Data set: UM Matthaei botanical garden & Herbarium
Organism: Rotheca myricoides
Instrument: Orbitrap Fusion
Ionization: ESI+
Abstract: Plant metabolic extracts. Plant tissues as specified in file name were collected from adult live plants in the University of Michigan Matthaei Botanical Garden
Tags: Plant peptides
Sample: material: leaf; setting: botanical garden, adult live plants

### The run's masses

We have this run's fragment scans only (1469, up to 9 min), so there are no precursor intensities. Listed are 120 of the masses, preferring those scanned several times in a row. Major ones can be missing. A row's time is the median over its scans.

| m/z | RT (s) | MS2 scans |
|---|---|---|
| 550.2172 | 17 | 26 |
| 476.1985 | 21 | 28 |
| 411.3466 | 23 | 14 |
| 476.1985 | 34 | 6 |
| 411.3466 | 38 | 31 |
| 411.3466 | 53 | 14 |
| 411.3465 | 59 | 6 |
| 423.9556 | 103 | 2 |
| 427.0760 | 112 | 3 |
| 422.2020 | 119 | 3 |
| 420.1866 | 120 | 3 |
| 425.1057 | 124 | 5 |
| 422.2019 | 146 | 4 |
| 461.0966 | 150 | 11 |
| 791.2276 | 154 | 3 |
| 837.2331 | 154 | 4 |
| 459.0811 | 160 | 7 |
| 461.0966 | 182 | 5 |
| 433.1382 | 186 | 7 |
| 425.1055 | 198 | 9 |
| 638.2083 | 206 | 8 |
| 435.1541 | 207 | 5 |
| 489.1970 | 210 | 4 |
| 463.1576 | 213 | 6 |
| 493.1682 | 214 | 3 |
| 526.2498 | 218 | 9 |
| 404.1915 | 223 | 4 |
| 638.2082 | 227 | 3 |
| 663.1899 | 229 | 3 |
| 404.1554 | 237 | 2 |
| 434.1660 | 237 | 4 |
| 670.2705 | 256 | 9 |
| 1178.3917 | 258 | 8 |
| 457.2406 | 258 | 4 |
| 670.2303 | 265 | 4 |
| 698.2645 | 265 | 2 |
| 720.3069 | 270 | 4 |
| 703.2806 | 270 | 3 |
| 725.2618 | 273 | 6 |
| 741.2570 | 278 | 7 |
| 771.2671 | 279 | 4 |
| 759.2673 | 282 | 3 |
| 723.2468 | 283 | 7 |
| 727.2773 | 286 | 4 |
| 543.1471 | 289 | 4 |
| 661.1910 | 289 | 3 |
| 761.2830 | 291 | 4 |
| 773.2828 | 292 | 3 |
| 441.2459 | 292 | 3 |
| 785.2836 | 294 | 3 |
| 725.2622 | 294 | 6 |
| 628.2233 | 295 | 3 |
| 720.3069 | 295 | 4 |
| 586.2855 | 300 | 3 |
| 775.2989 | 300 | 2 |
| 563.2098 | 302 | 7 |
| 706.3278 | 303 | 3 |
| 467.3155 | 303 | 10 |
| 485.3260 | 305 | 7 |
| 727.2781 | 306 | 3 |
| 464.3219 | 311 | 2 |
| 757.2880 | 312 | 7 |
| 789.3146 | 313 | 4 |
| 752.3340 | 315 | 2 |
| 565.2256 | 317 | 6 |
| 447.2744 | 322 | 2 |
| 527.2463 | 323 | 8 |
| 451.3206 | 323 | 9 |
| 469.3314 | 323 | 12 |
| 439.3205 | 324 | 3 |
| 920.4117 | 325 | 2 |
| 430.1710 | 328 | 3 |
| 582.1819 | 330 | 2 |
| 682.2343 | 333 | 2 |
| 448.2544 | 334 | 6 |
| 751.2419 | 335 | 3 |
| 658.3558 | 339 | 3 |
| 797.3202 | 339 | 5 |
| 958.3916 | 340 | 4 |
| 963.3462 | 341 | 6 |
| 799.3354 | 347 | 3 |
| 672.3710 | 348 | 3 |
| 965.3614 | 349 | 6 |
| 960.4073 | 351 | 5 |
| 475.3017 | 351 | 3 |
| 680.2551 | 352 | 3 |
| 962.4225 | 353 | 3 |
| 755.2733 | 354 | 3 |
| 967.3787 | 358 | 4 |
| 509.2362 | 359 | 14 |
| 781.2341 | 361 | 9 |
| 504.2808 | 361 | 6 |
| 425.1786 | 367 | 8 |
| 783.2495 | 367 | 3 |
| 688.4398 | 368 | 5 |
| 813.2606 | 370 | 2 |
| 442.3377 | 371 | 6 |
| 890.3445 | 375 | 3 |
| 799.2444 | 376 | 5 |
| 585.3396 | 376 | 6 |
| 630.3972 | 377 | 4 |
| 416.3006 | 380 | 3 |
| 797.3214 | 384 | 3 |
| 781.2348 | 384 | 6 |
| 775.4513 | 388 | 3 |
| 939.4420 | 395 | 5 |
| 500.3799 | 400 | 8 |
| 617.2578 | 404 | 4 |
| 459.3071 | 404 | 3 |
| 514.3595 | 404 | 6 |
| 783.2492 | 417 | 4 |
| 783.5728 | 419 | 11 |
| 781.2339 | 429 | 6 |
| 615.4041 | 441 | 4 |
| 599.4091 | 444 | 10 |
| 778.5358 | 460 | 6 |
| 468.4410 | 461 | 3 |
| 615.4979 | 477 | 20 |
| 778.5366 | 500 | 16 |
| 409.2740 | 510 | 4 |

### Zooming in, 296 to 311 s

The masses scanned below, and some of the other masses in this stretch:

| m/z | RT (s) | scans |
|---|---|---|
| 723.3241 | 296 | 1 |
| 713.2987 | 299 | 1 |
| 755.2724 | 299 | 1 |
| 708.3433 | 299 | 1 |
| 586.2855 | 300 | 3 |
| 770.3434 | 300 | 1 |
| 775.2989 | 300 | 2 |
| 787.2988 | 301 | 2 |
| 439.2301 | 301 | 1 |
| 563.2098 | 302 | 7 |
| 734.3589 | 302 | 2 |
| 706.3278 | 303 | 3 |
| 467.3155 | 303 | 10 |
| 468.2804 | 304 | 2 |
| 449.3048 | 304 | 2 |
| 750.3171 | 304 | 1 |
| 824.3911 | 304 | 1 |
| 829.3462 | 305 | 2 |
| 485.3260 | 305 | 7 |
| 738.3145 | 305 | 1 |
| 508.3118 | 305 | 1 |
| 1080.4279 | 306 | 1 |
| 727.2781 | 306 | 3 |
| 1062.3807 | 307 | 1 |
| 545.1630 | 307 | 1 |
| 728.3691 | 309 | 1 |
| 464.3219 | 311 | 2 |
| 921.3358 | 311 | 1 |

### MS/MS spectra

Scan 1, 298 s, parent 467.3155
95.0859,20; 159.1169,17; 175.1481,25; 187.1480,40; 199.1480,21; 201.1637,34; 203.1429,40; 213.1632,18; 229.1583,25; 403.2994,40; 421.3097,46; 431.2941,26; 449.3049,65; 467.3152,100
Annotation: Level 3: related to the [M+H]+ ion of a known compound, C=C(C)C1CCC2(C(=O)O)CCC3(C)C(CCC4C5(C)CCC(=O)C(C)(C)C5C(O)CC43C)C12, with -H4 (-4.0313 Da). Ion C30H43O4+, neutral C30H42O4. Treat the relationship as a lead only.
Peak assignments: 467.3152 C30H43O4+ (precursor) | 449.3049 C30H41O3+ loss of H2O | 431.2941 C30H39O2+ loss of 2 H2O | 403.2994 C29H39O+ loss of CH2O2 + H2O | 213.1632 C16H21+ | 201.1637 C15H21+ | 199.1480 C15H19+ | 187.1480 C14H19+ | 175.1481 C13H19+ | 159.1169 C12H15+ | 95.0859 C7H11+

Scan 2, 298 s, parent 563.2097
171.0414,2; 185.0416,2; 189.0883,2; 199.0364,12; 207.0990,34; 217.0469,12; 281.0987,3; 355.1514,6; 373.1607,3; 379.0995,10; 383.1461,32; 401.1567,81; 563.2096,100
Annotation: Ion C26H36NaO12+, likely [M+Na]+ of C26H36O12; structure open. Confidence 0.99.
Ranked candidates for C26H36O12 [M+Na]+: C=CC1C(OC2OC(CO)C(O)C(O)C2O)OC=C2C(=O)OC(OC(=O)C(C)=CCCC(C)=CCO)CC21 0.18 | CC(=CCO)CCC=C(C)C(=O)OCC1=CCC2(O)C(C=O)=COC(OC3OC(CO)C(O)C(O)C3O)C12 (in silico) 0.12 | Menthiafolin, C=CC1C(OC2OC(CO)C(O)C(O)C2O)OC=C2C(=O)OC(OC(=O)C(C)=CCCC(C)(O)C=C)CC21 0.04 | none of these 0.66
Peak assignments: 563.2096 C26H36NaO12+ (precursor) | 401.1567 C20H26NaO7+ loss of C6H10O5 | 383.1461 C20H24NaO6+ loss of C6H12O6 | 379.0995 C16H20NaO9+ loss of C10H16O3 | 373.1607 C19H26NaO6+ loss of C7H10O6 | 355.1514 C19H24NaO5+ | 217.0469 C10H10NaO4+ | 207.0990 C10H16NaO3+ | 199.0364 C10H8NaO3+

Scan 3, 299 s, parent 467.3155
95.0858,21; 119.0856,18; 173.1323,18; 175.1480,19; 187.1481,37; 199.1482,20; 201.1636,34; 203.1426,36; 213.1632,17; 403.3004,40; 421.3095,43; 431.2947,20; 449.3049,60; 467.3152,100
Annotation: Composition C30H43O4+; not identified further. Confidence 0.99.
Peak assignments: 467.3152 C30H43O4+ (precursor) | 449.3049 C30H41O3+ loss of H2O | 431.2947 C30H39O2+ loss of 2 H2O | 421.3095 C29H41O2+ loss of CH2O2 | 403.3004 C29H39O+ loss of CH2O2 + H2O | 213.1632 C16H21+ | 203.1426 C14H19O+ | 201.1636 C15H21+ | 199.1482 C15H19+ | 187.1481 C14H19+ | 175.1480 C13H19+ | 173.1323 C13H17+ | 119.0856 C9H11+ | 95.0858 C7H11+

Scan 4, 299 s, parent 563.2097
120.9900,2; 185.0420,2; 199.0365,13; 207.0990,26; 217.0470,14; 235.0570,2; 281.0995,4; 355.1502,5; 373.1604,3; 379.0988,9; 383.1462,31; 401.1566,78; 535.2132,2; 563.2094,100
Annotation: Ion C26H36NaO12+, likely [M+Na]+ of C26H36O12; structure open. Confidence 0.99. Likely class: Prenol lipids.
Ranked candidates for C26H36O12 [M+Na]+: C=CC1C(OC2OC(CO)C(O)C(O)C2O)OC=C2C(=O)OC(OC(=O)C(C)=CCCC(C)=CCO)CC21 0.18 | CC(=CCO)CCC=C(C)C(=O)OCC1=CCC2(O)C(C=O)=COC(OC3OC(CO)C(O)C(O)C3O)C12 (in silico) 0.12 | Menthiafolin, C=CC1C(OC2OC(CO)C(O)C(O)C2O)OC=C2C(=O)OC(OC(=O)C(C)=CCCC(C)(O)C=C)CC21 0.04 | none of these 0.66
Peak assignments: 563.2094 C26H36NaO12+ (precursor) | 401.1566 C20H26NaO7+ loss of C6H10O5 | 383.1462 C20H24NaO6+ loss of C6H12O6 | 379.0988 C16H20NaO9+ loss of C10H16O3 | 355.1502 C19H24NaO5+ | 281.0995 C12H18NaO6+ | 217.0470 C10H10NaO4+ | 207.0990 C10H16NaO3+ | 199.0365 C10H8NaO3+

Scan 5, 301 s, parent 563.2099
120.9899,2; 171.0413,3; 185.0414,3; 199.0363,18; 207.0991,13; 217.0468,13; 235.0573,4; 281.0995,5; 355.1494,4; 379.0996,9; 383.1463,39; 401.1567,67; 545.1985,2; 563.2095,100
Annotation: Ion C26H36NaO12+, likely [M+Na]+ of C26H36O12; structure open. Confidence 0.98. Likely class: Prenol lipids.
Ranked candidates for C26H36O12 [M+Na]+: C=CC1C(OC2OC(CO)C(O)C(O)C2O)OC=C2C(=O)OC(OC(=O)C(C)=CCCC(C)=CCO)CC21 0.18 | CC(=CCO)CCC=C(C)C(=O)OCC1=CCC2(O)C(C=O)=COC(OC3OC(CO)C(O)C(O)C3O)C12 (in silico) 0.12 | Menthiafolin, C=CC1C(OC2OC(CO)C(O)C(O)C2O)OC=C2C(=O)OC(OC(=O)C(C)=CCCC(C)(O)C=C)CC21 0.04 | none of these 0.66
Peak assignments: 563.2095 C26H36NaO12+ (precursor) | 401.1567 C20H26NaO7+ loss of C6H10O5 | 383.1463 C20H24NaO6+ loss of C6H12O6 | 379.0996 C16H20NaO9+ loss of C10H16O3 | 281.0995 C12H18NaO6+ | 235.0573 C10H12NaO5+ | 217.0468 C10H10NaO4+ | 207.0991 C10H16NaO3+ | 199.0363 C10H8NaO3+ | 185.0414 C6H10NaO5+ | 171.0413 C9H8NaO2+

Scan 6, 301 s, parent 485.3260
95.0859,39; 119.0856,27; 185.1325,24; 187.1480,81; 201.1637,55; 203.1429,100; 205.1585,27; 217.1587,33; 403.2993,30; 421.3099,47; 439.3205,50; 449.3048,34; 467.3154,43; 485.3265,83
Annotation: Composition C30H45O5+; not identified further. Confidence 1.00.
Peak assignments: 485.3265 C30H45O5+ (precursor) | 467.3154 C30H43O4+ loss of H2O | 449.3048 C30H41O3+ loss of 2 H2O | 439.3205 C29H43O3+ loss of CH2O2 | 421.3099 C29H41O2+ loss of CH2O2 + H2O | 403.2993 C29H39O+ | 217.1587 C15H21O+ | 205.1585 C14H21O+ | 203.1429 C14H19O+ | 201.1637 C15H21+ | 187.1480 C14H19+ | 185.1325 C14H17+ | 119.0856 C9H11+ | 95.0859 C7H11+

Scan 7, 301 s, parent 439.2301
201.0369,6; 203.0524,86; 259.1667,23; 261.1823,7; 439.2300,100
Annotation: Ion C21H36NaO8+, likely [M+Na]+ of C21H36O8; structure open. Confidence 1.00.
Peak assignments: 439.2300 C21H36NaO8+ (precursor) | 261.1823 C15H26NaO2+ loss of C6H10O6 | 259.1667 C15H24NaO2+ loss of C6H12O6 | 203.0524 C6H12NaO6+ | 201.0369 C6H10NaO6+

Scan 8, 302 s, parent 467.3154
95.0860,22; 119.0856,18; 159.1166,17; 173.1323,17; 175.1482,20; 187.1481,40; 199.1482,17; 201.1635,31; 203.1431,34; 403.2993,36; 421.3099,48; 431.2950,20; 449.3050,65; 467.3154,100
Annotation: Composition C30H43O4+; not identified further. Confidence 1.00.
Peak assignments: 467.3154 C30H43O4+ (precursor) | 449.3050 C30H41O3+ loss of H2O | 431.2950 C30H39O2+ loss of 2 H2O | 421.3099 C29H41O2+ loss of CH2O2 | 403.2993 C29H39O+ loss of CH2O2 + H2O | 203.1431 C14H19O+ | 201.1635 C15H21+ | 199.1482 C15H19+ | 187.1481 C14H19+ | 175.1482 C13H19+ | 173.1323 C13H17+ | 159.1166 C12H15+ | 119.0856 C9H11+ | 95.0860 C7H11+

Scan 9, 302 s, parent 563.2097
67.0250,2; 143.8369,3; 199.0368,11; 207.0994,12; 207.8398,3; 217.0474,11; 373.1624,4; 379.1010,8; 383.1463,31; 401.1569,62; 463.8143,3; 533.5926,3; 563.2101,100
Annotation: Ion C26H36NaO12+, likely [M+Na]+ of C26H36O12; structure open. Confidence 0.97. Likely class: Prenol lipids.
Ranked candidates for C26H36O12 [M+Na]+: C=CC1C(OC2OC(CO)C(O)C(O)C2O)OC=C2C(=O)OC(OC(=O)C(C)=CCCC(C)=CCO)CC21 0.18 | CC(=CCO)CCC=C(C)C(=O)OCC1=CCC2(O)C(C=O)=COC(OC3OC(CO)C(O)C(O)C3O)C12 (in silico) 0.12 | Menthiafolin, C=CC1C(OC2OC(CO)C(O)C(O)C2O)OC=C2C(=O)OC(OC(=O)C(C)=CCCC(C)(O)C=C)CC21 0.04 | none of these 0.66
Peak assignments: 563.2101 C26H36NaO12+ (precursor) | 401.1569 C20H26NaO7+ loss of C6H10O5 | 383.1463 C20H24NaO6+ loss of C6H12O6 | 373.1624 C19H26NaO6+ loss of C7H10O6 | 217.0474 C10H10NaO4+ | 207.0994 C10H16NaO3+ | 199.0368 C10H8NaO3+

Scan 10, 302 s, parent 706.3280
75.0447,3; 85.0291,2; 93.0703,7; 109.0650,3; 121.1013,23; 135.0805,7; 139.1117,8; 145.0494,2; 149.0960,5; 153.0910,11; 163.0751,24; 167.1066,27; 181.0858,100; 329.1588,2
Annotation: Ion C32H52NO16+, likely [M+NH4]+ of C32H48O16; structure open. Confidence 0.99.
Peak assignments: 181.0858 C10H13O3+ | 167.1066 C10H15O2+ | 163.0751 C10H11O2+ | 153.0910 C9H13O2+ | 149.0960 C10H13O+ | 139.1117 C9H15O+ | 135.0805 C9H11O+ | 121.1013 C9H13+ | 93.0703 C7H9+

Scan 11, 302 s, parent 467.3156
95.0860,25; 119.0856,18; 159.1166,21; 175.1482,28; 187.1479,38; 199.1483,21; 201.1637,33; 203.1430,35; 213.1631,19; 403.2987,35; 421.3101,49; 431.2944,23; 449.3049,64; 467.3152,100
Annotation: Composition C30H43O4+; not identified further. Confidence 0.99.
Peak assignments: 467.3152 C30H43O4+ (precursor) | 449.3049 C30H41O3+ loss of H2O | 431.2944 C30H39O2+ loss of 2 H2O | 421.3101 C29H41O2+ loss of CH2O2 | 403.2987 C29H39O+ loss of CH2O2 + H2O | 213.1631 C16H21+ | 203.1430 C14H19O+ | 201.1637 C15H21+ | 199.1483 C15H19+ | 187.1479 C14H19+ | 175.1482 C13H19+ | 159.1166 C12H15+ | 119.0856 C9H11+ | 95.0860 C7H11+

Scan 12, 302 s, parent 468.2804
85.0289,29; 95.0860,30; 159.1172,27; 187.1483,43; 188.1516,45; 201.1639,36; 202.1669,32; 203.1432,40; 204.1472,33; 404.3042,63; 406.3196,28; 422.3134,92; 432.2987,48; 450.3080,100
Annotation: Fragments with one fitting formula: 159.1172 C12H15+, 95.0860 C7H11+, 85.0289 C4H5O2+.

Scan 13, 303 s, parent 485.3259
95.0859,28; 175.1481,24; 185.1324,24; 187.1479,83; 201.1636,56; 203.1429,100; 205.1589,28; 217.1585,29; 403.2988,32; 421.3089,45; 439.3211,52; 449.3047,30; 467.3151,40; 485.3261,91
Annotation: Composition C30H45O5+; not identified further. Confidence 1.00.
Peak assignments: 485.3261 C30H45O5+ (precursor) | 467.3151 C30H43O4+ loss of H2O | 449.3047 C30H41O3+ loss of 2 H2O | 439.3211 C29H43O3+ loss of CH2O2 | 421.3089 C29H41O2+ loss of CH2O2 + H2O | 403.2988 C29H39O+ | 217.1585 C15H21O+ | 205.1589 C14H21O+ | 203.1429 C14H19O+ | 201.1636 C15H21+ | 187.1479 C14H19+ | 185.1324 C14H17+ | 175.1481 C13H19+ | 95.0859 C7H11+

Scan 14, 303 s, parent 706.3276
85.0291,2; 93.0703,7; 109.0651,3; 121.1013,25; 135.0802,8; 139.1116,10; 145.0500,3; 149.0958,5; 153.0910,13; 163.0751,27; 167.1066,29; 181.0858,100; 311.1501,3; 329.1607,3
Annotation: Ion C32H52NO16+, likely [M+NH4]+ of C32H48O16; structure open. Confidence 0.99. Likely class: Prenol lipids.
Peak assignments: 181.0858 C10H13O3+ | 167.1066 C10H15O2+ | 163.0751 C10H11O2+ | 153.0910 C9H13O2+ | 149.0958 C10H13O+ | 139.1116 C9H15O+ | 135.0802 C9H11O+ | 121.1013 C9H13+ | 93.0703 C7H9+

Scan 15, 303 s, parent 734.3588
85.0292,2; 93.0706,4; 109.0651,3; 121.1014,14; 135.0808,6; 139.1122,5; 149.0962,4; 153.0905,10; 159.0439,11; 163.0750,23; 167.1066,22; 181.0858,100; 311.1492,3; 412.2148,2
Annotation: Ion formula probably C32H57NNaO16+. Another ion of the same compound would help confirm this. Confidence 0.63.
Peak assignments: 181.0858 C10H13O3+ | 167.1066 C10H15O2+ | 163.0750 C10H11O2+ | 159.0439 C10H7O2+ | 153.0905 C9H13O2+ | 139.1122 C9H15O+ | 135.0808 C9H11O+ | 121.1014 C9H13+ | 93.0706 C7H9+

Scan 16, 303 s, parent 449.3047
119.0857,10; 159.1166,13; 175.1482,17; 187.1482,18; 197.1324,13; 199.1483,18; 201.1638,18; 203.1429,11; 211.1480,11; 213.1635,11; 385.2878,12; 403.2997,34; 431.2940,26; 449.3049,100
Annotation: Elutes with scan 1, and the two masses fit one molecule, C30H42O4, as [M+H]+ there and [M+H-H2O]+ here. The ion is then C30H41O3+.
Peak assignments: 449.3049 C30H41O3+ (precursor) | 431.2940 C30H39O2+ loss of H2O | 403.2997 C29H39O+ loss of CH2O2 | 385.2878 C29H37+ loss of CH2O2 + H2O | 213.1635 C16H21+ | 211.1480 C16H19+ | 201.1638 C15H21+ | 199.1483 C15H19+ | 197.1324 C15H17+ | 187.1482 C14H19+ | 175.1482 C13H19+ | 159.1166 C12H15+ | 119.0857 C9H11+

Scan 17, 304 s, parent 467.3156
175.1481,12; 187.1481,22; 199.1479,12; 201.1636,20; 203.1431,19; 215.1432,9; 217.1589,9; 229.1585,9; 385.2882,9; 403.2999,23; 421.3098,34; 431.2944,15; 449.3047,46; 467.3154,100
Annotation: Composition C30H43O4+; not identified further. Confidence 0.99.
Peak assignments: 467.3154 C30H43O4+ (precursor) | 449.3047 C30H41O3+ loss of H2O | 431.2944 C30H39O2+ loss of 2 H2O | 421.3098 C29H41O2+ loss of CH2O2 | 403.2999 C29H39O+ loss of CH2O2 + H2O | 385.2882 C29H37+ | 229.1585 C16H21O+ | 217.1589 C15H21O+ | 215.1432 C15H19O+ | 203.1431 C14H19O+ | 201.1636 C15H21+ | 199.1479 C15H19+ | 187.1481 C14H19+ | 175.1481 C13H19+

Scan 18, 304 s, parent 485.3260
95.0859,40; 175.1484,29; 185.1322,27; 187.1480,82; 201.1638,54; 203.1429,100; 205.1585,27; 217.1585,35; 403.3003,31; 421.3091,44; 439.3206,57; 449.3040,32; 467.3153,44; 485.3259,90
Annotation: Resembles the [M+H]+ spectrum of a known compound (C=C(C)C1CCC2(C(=O)O)CCC3(C)C(CCC4C5(C)CCC(=O)C(C)(C)C5C(O)CC43C)C12, m/z 471.3469); the precursor differs by +O -H2. Formula C30H44O5, [M+H]+. The link is tentative.
Peak assignments: 485.3259 C30H45O5+ (precursor) | 467.3153 C30H43O4+ loss of H2O | 449.3040 C30H41O3+ loss of 2 H2O | 421.3091 C29H41O2+ loss of CH2O2 + H2O | 403.3003 C29H39O+ | 217.1585 C15H21O+ | 205.1585 C14H21O+ | 203.1429 C14H19O+ | 201.1638 C15H21+ | 187.1480 C14H19+ | 185.1322 C14H17+ | 175.1484 C13H19+ | 95.0859 C7H11+

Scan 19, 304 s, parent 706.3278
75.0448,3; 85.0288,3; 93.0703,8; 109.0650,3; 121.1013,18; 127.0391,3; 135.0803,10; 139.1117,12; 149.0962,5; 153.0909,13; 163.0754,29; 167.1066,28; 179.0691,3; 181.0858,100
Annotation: Ion C32H52NO16+, likely [M+NH4]+ of C32H48O16; structure open. Confidence 0.99. Likely class: Prenol lipids.
Peak assignments: 181.0858 C10H13O3+ | 167.1066 C10H15O2+ | 163.0754 C10H11O2+ | 153.0909 C9H13O2+ | 149.0962 C10H13O+ | 139.1117 C9H15O+ | 135.0803 C9H11O+ | 121.1013 C9H13+ | 93.0703 C7H9+

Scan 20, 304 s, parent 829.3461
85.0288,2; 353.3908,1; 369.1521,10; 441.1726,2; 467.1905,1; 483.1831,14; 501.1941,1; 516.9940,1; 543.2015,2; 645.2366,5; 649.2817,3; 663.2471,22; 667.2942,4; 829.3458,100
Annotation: Neutral losses: C6H10O5 to 667.2942, C6H12O6 to 649.2817. Fragments with one fitting formula: 85.0288 C4H5O2+.

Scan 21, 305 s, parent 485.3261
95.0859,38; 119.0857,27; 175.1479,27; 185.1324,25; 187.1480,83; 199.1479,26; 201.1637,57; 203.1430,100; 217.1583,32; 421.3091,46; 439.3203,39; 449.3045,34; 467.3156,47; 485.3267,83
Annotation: Composition C30H45O5+; not identified further. Confidence 1.00.
Peak assignments: 485.3267 C30H45O5+ (precursor) | 467.3156 C30H43O4+ loss of H2O | 449.3045 C30H41O3+ loss of 2 H2O | 439.3203 C29H43O3+ loss of CH2O2 | 421.3091 C29H41O2+ loss of CH2O2 + H2O | 217.1583 C15H21O+ | 203.1430 C14H19O+ | 201.1637 C15H21+ | 199.1479 C15H19+ | 187.1480 C14H19+ | 185.1324 C14H17+ | 175.1479 C13H19+ | 119.0857 C9H11+ | 95.0859 C7H11+

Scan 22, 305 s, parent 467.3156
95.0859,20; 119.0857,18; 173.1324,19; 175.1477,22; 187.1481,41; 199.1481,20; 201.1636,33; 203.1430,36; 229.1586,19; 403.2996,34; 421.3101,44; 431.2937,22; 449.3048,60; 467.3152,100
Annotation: Appears at about the same time as scan 18, and together they fit one molecule, C30H44O5, as [M+H]+ there and [M+H-H2O]+ here. That would make the ion C30H43O4+.
Peak assignments: 467.3152 C30H43O4+ (precursor) | 449.3048 C30H41O3+ loss of H2O | 431.2937 C30H39O2+ loss of 2 H2O | 403.2996 C29H39O+ loss of CH2O2 + H2O | 201.1636 C15H21+ | 199.1481 C15H19+ | 187.1481 C14H19+ | 175.1477 C13H19+ | 173.1324 C13H17+ | 119.0857 C9H11+ | 95.0859 C7H11+

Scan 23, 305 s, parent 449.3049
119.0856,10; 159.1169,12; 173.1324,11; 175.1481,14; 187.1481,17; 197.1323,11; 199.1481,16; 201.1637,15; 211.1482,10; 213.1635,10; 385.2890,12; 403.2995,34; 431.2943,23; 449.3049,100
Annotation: Elutes with scan 1, and the two masses fit one molecule, C30H42O4, as [M+H]+ there and [M+H-H2O]+ here. That would make the ion C30H41O3+.
Peak assignments: 449.3049 C30H41O3+ (precursor) | 431.2943 C30H39O2+ loss of H2O | 403.2995 C29H39O+ loss of CH2O2 | 385.2890 C29H37+ loss of CH2O2 + H2O | 213.1635 C16H21+ | 211.1482 C16H19+ | 201.1637 C15H21+ | 199.1481 C15H19+ | 197.1323 C15H17+ | 187.1481 C14H19+ | 175.1481 C13H19+ | 173.1324 C13H17+ | 159.1169 C12H15+ | 119.0856 C9H11+

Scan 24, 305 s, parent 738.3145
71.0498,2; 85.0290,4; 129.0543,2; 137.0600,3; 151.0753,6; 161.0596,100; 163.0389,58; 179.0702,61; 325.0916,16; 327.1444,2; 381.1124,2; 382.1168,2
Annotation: Candidate ion formulas, none certain: C32H52NO18+, score 0.16.

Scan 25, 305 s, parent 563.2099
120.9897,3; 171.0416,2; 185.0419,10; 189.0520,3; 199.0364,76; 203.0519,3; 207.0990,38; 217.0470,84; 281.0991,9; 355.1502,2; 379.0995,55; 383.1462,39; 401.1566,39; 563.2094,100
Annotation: Ion C26H36NaO12+, likely [M+Na]+ of C26H36O12; structure open. Confidence 0.99. Likely class: Prenol lipids.
Ranked candidates for C26H36O12 [M+Na]+: C=CC1C(OC2OC(CO)C(O)C(O)C2O)OC=C2C(=O)OC(OC(=O)C(C)=CCCC(C)=CCO)CC21 0.18 | CC(=CCO)CCC=C(C)C(=O)OCC1=CCC2(O)C(C=O)=COC(OC3OC(CO)C(O)C(O)C3O)C12 (in silico) 0.12 | Menthiafolin, C=CC1C(OC2OC(CO)C(O)C(O)C2O)OC=C2C(=O)OC(OC(=O)C(C)=CCCC(C)(O)C=C)CC21 0.04 | none of these 0.66
Peak assignments: 563.2094 C26H36NaO12+ (precursor) | 401.1566 C20H26NaO7+ loss of C6H10O5 | 383.1462 C20H24NaO6+ loss of C6H12O6 | 379.0995 C16H20NaO9+ loss of C10H16O3 | 281.0991 C12H18NaO6+ | 217.0470 C10H10NaO4+ | 207.0990 C10H16NaO3+ | 199.0364 C10H8NaO3+ | 185.0419 C6H10NaO5+

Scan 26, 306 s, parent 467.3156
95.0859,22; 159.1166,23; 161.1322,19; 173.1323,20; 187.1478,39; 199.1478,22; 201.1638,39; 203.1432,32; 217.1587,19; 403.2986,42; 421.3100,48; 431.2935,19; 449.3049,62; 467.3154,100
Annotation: Appears at about the same time as scan 18, and together they fit one molecule, C30H44O5, as [M+H]+ there and [M+H-H2O]+ here. That would make the ion C30H43O4+.
Peak assignments: 467.3154 C30H43O4+ (precursor) | 449.3049 C30H41O3+ loss of H2O | 431.2935 C30H39O2+ loss of 2 H2O | 403.2986 C29H39O+ loss of CH2O2 + H2O | 217.1587 C15H21O+ | 201.1638 C15H21+ | 199.1478 C15H19+ | 187.1478 C14H19+ | 173.1323 C13H17+ | 161.1322 C12H17+ | 159.1166 C12H15+ | 95.0859 C7H11+

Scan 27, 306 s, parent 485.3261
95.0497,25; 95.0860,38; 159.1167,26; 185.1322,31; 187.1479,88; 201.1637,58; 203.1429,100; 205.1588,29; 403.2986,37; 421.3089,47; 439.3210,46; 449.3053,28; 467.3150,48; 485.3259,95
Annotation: Composition C30H45O5+; not identified further. Confidence 1.00.
Peak assignments: 485.3259 C30H45O5+ (precursor) | 467.3150 C30H43O4+ loss of H2O | 449.3053 C30H41O3+ loss of 2 H2O | 439.3210 C29H43O3+ loss of CH2O2 | 421.3089 C29H41O2+ loss of CH2O2 + H2O | 403.2986 C29H39O+ | 205.1588 C14H21O+ | 203.1429 C14H19O+ | 201.1637 C15H21+ | 187.1479 C14H19+ | 185.1322 C14H17+ | 159.1167 C12H15+ | 95.0860 C7H11+ | 95.0497 C6H7O+

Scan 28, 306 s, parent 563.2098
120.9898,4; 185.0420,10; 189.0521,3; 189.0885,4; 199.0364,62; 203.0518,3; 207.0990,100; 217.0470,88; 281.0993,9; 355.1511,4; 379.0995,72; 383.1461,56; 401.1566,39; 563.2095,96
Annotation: Ion C26H36NaO12+, likely [M+Na]+ of C26H36O12; structure open. Confidence 0.99. Likely class: Prenol lipids.
Ranked candidates for C26H36O12 [M+Na]+: C=CC1C(OC2OC(CO)C(O)C(O)C2O)OC=C2C(=O)OC(OC(=O)C(C)=CCCC(C)=CCO)CC21 0.18 | CC(=CCO)CCC=C(C)C(=O)OCC1=CCC2(O)C(C=O)=COC(OC3OC(CO)C(O)C(O)C3O)C12 (in silico) 0.12 | Menthiafolin, C=CC1C(OC2OC(CO)C(O)C(O)C2O)OC=C2C(=O)OC(OC(=O)C(C)=CCCC(C)(O)C=C)CC21 0.04 | none of these 0.66
Peak assignments: 563.2095 C26H36NaO12+ (precursor) | 401.1566 C20H26NaO7+ loss of C6H10O5 | 383.1461 C20H24NaO6+ loss of C6H12O6 | 379.0995 C16H20NaO9+ loss of C10H16O3 | 281.0993 C12H18NaO6+ | 217.0470 C10H10NaO4+ | 207.0990 C10H16NaO3+ | 199.0364 C10H8NaO3+ | 185.0420 C6H10NaO5+ | 120.9898 C4H2NaO3+

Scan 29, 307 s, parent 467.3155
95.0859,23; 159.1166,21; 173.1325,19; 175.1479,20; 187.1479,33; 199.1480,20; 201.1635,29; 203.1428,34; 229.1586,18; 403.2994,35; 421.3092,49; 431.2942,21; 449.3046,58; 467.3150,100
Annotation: Elutes with scan 18, and the two masses fit one molecule, C30H44O5, as [M+H]+ there and [M+H-H2O]+ here. That would make the ion C30H43O4+.
Peak assignments: 467.3150 C30H43O4+ (precursor) | 449.3046 C30H41O3+ loss of H2O | 431.2942 C30H39O2+ loss of 2 H2O | 403.2994 C29H39O+ loss of CH2O2 + H2O | 201.1635 C15H21+ | 199.1480 C15H19+ | 187.1479 C14H19+ | 175.1479 C13H19+ | 173.1325 C13H17+ | 159.1166 C12H15+ | 95.0859 C7H11+

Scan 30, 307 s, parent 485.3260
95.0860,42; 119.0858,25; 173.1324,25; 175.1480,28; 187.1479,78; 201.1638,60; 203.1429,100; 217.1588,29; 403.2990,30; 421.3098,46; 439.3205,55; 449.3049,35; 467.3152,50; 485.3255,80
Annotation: Composition C30H45O5+; not identified further. Confidence 1.00.
Peak assignments: 485.3255 C30H45O5+ (precursor) | 467.3152 C30H43O4+ loss of H2O | 449.3049 C30H41O3+ loss of 2 H2O | 439.3205 C29H43O3+ loss of CH2O2 | 421.3098 C29H41O2+ loss of CH2O2 + H2O | 403.2990 C29H39O+ | 217.1588 C15H21O+ | 203.1429 C14H19O+ | 201.1638 C15H21+ | 187.1479 C14H19+ | 175.1480 C13H19+ | 173.1324 C13H17+ | 119.0858 C9H11+ | 95.0860 C7H11+

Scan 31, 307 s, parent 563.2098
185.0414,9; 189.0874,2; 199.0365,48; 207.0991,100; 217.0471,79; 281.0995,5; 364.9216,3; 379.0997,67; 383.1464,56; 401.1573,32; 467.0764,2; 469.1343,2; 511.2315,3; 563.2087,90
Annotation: Ion C26H36NaO12+, likely [M+Na]+ of C26H36O12; structure open. Confidence 0.98. Likely class: Prenol lipids.
Ranked candidates for C26H36O12 [M+Na]+: C=CC1C(OC2OC(CO)C(O)C(O)C2O)OC=C2C(=O)OC(OC(=O)C(C)=CCCC(C)=CCO)CC21 0.18 | CC(=CCO)CCC=C(C)C(=O)OCC1=CCC2(O)C(C=O)=COC(OC3OC(CO)C(O)C(O)C3O)C12 (in silico) 0.12 | Menthiafolin, C=CC1C(OC2OC(CO)C(O)C(O)C2O)OC=C2C(=O)OC(OC(=O)C(C)=CCCC(C)(O)C=C)CC21 0.04 | none of these 0.66
Peak assignments: 563.2087 C26H36NaO12+ (precursor) | 401.1573 C20H26NaO7+ loss of C6H10O5 | 383.1464 C20H24NaO6+ loss of C6H12O6 | 379.0997 C16H20NaO9+ loss of C10H16O3 | 281.0995 C12H18NaO6+ | 217.0471 C10H10NaO4+ | 207.0991 C10H16NaO3+ | 199.0365 C10H8NaO3+ | 185.0414 C6H10NaO5+

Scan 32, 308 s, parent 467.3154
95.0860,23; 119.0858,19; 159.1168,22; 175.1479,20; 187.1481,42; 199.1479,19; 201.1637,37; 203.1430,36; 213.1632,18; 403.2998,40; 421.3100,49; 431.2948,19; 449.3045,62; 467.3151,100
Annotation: Appears at about the same time as scan 18, and together they fit one molecule, C30H44O5, as [M+H]+ there and [M+H-H2O]+ here. The ion is then C30H43O4+.
Peak assignments: 467.3151 C30H43O4+ (precursor) | 449.3045 C30H41O3+ loss of H2O | 421.3100 C29H41O2+ loss of CH2O2 | 403.2998 C29H39O+ loss of CH2O2 + H2O | 213.1632 C16H21+ | 203.1430 C14H19O+ | 201.1637 C15H21+ | 199.1479 C15H19+ | 187.1481 C14H19+ | 175.1479 C13H19+ | 159.1168 C12H15+ | 119.0858 C9H11+

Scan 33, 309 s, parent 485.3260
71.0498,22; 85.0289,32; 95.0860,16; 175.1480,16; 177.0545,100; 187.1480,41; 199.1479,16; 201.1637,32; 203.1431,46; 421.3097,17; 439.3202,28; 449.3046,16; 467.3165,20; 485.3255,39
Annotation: Composition C30H45O5+; not identified further. Confidence 1.00. Likely class: Prenol lipids.
Peak assignments: 485.3255 C30H45O5+ (precursor) | 467.3165 C30H43O4+ loss of H2O | 449.3046 C30H41O3+ loss of 2 H2O | 439.3202 C29H43O3+ loss of CH2O2 | 421.3097 C29H41O2+ loss of CH2O2 + H2O | 203.1431 C14H19O+ | 201.1637 C15H21+ | 199.1479 C15H19+ | 187.1480 C14H19+ | 177.0545 C10H9O3+ | 175.1480 C13H19+ | 95.0860 C7H11+ | 85.0289 C4H5O2+ | 71.0498 C4H7O+

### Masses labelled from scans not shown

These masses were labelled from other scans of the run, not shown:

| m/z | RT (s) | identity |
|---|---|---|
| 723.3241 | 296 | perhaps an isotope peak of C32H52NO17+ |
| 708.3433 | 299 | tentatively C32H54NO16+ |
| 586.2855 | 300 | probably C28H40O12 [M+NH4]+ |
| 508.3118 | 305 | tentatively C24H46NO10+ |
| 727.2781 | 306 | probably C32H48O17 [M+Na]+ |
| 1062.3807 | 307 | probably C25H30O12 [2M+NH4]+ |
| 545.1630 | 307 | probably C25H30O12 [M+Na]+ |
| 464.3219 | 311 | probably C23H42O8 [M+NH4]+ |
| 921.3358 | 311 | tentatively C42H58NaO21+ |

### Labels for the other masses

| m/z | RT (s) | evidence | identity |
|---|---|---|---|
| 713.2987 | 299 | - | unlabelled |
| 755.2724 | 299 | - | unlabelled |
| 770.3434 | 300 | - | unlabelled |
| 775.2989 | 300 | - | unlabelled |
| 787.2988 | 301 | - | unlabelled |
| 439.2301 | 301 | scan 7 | probably C21H36O8 [M+Na]+ |
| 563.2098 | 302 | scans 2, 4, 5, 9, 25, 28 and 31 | probably C26H36O12 [M+Na]+ |
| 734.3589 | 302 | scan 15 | tentatively C32H57NNaO16+ |
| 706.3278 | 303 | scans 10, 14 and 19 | probably C32H48O16 [M+NH4]+ |
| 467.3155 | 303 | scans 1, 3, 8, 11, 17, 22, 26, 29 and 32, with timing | probably [M+H-H2O]+ of the molecule that gives 485.3260 (C30H44O5) |
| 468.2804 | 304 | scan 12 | unlabelled |
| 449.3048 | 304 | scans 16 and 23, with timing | probably [M+H-2H2O]+ of the molecule that gives 485.3260 (C30H44O5) |
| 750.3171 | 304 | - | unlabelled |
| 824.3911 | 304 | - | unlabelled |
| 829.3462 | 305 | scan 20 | unlabelled |
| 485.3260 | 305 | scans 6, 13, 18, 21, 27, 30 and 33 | probably C30H44O5 [M+H]+ |
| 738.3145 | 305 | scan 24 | unlabelled |
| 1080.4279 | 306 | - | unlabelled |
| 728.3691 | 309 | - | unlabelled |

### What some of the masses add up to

- At 305 s, 3 masses probably come from one molecule, C30H44O5: 485.3260 [M+H]+, 467.3155 [M+H-H2O]+ and 449.3048 [M+H-2H2O]+.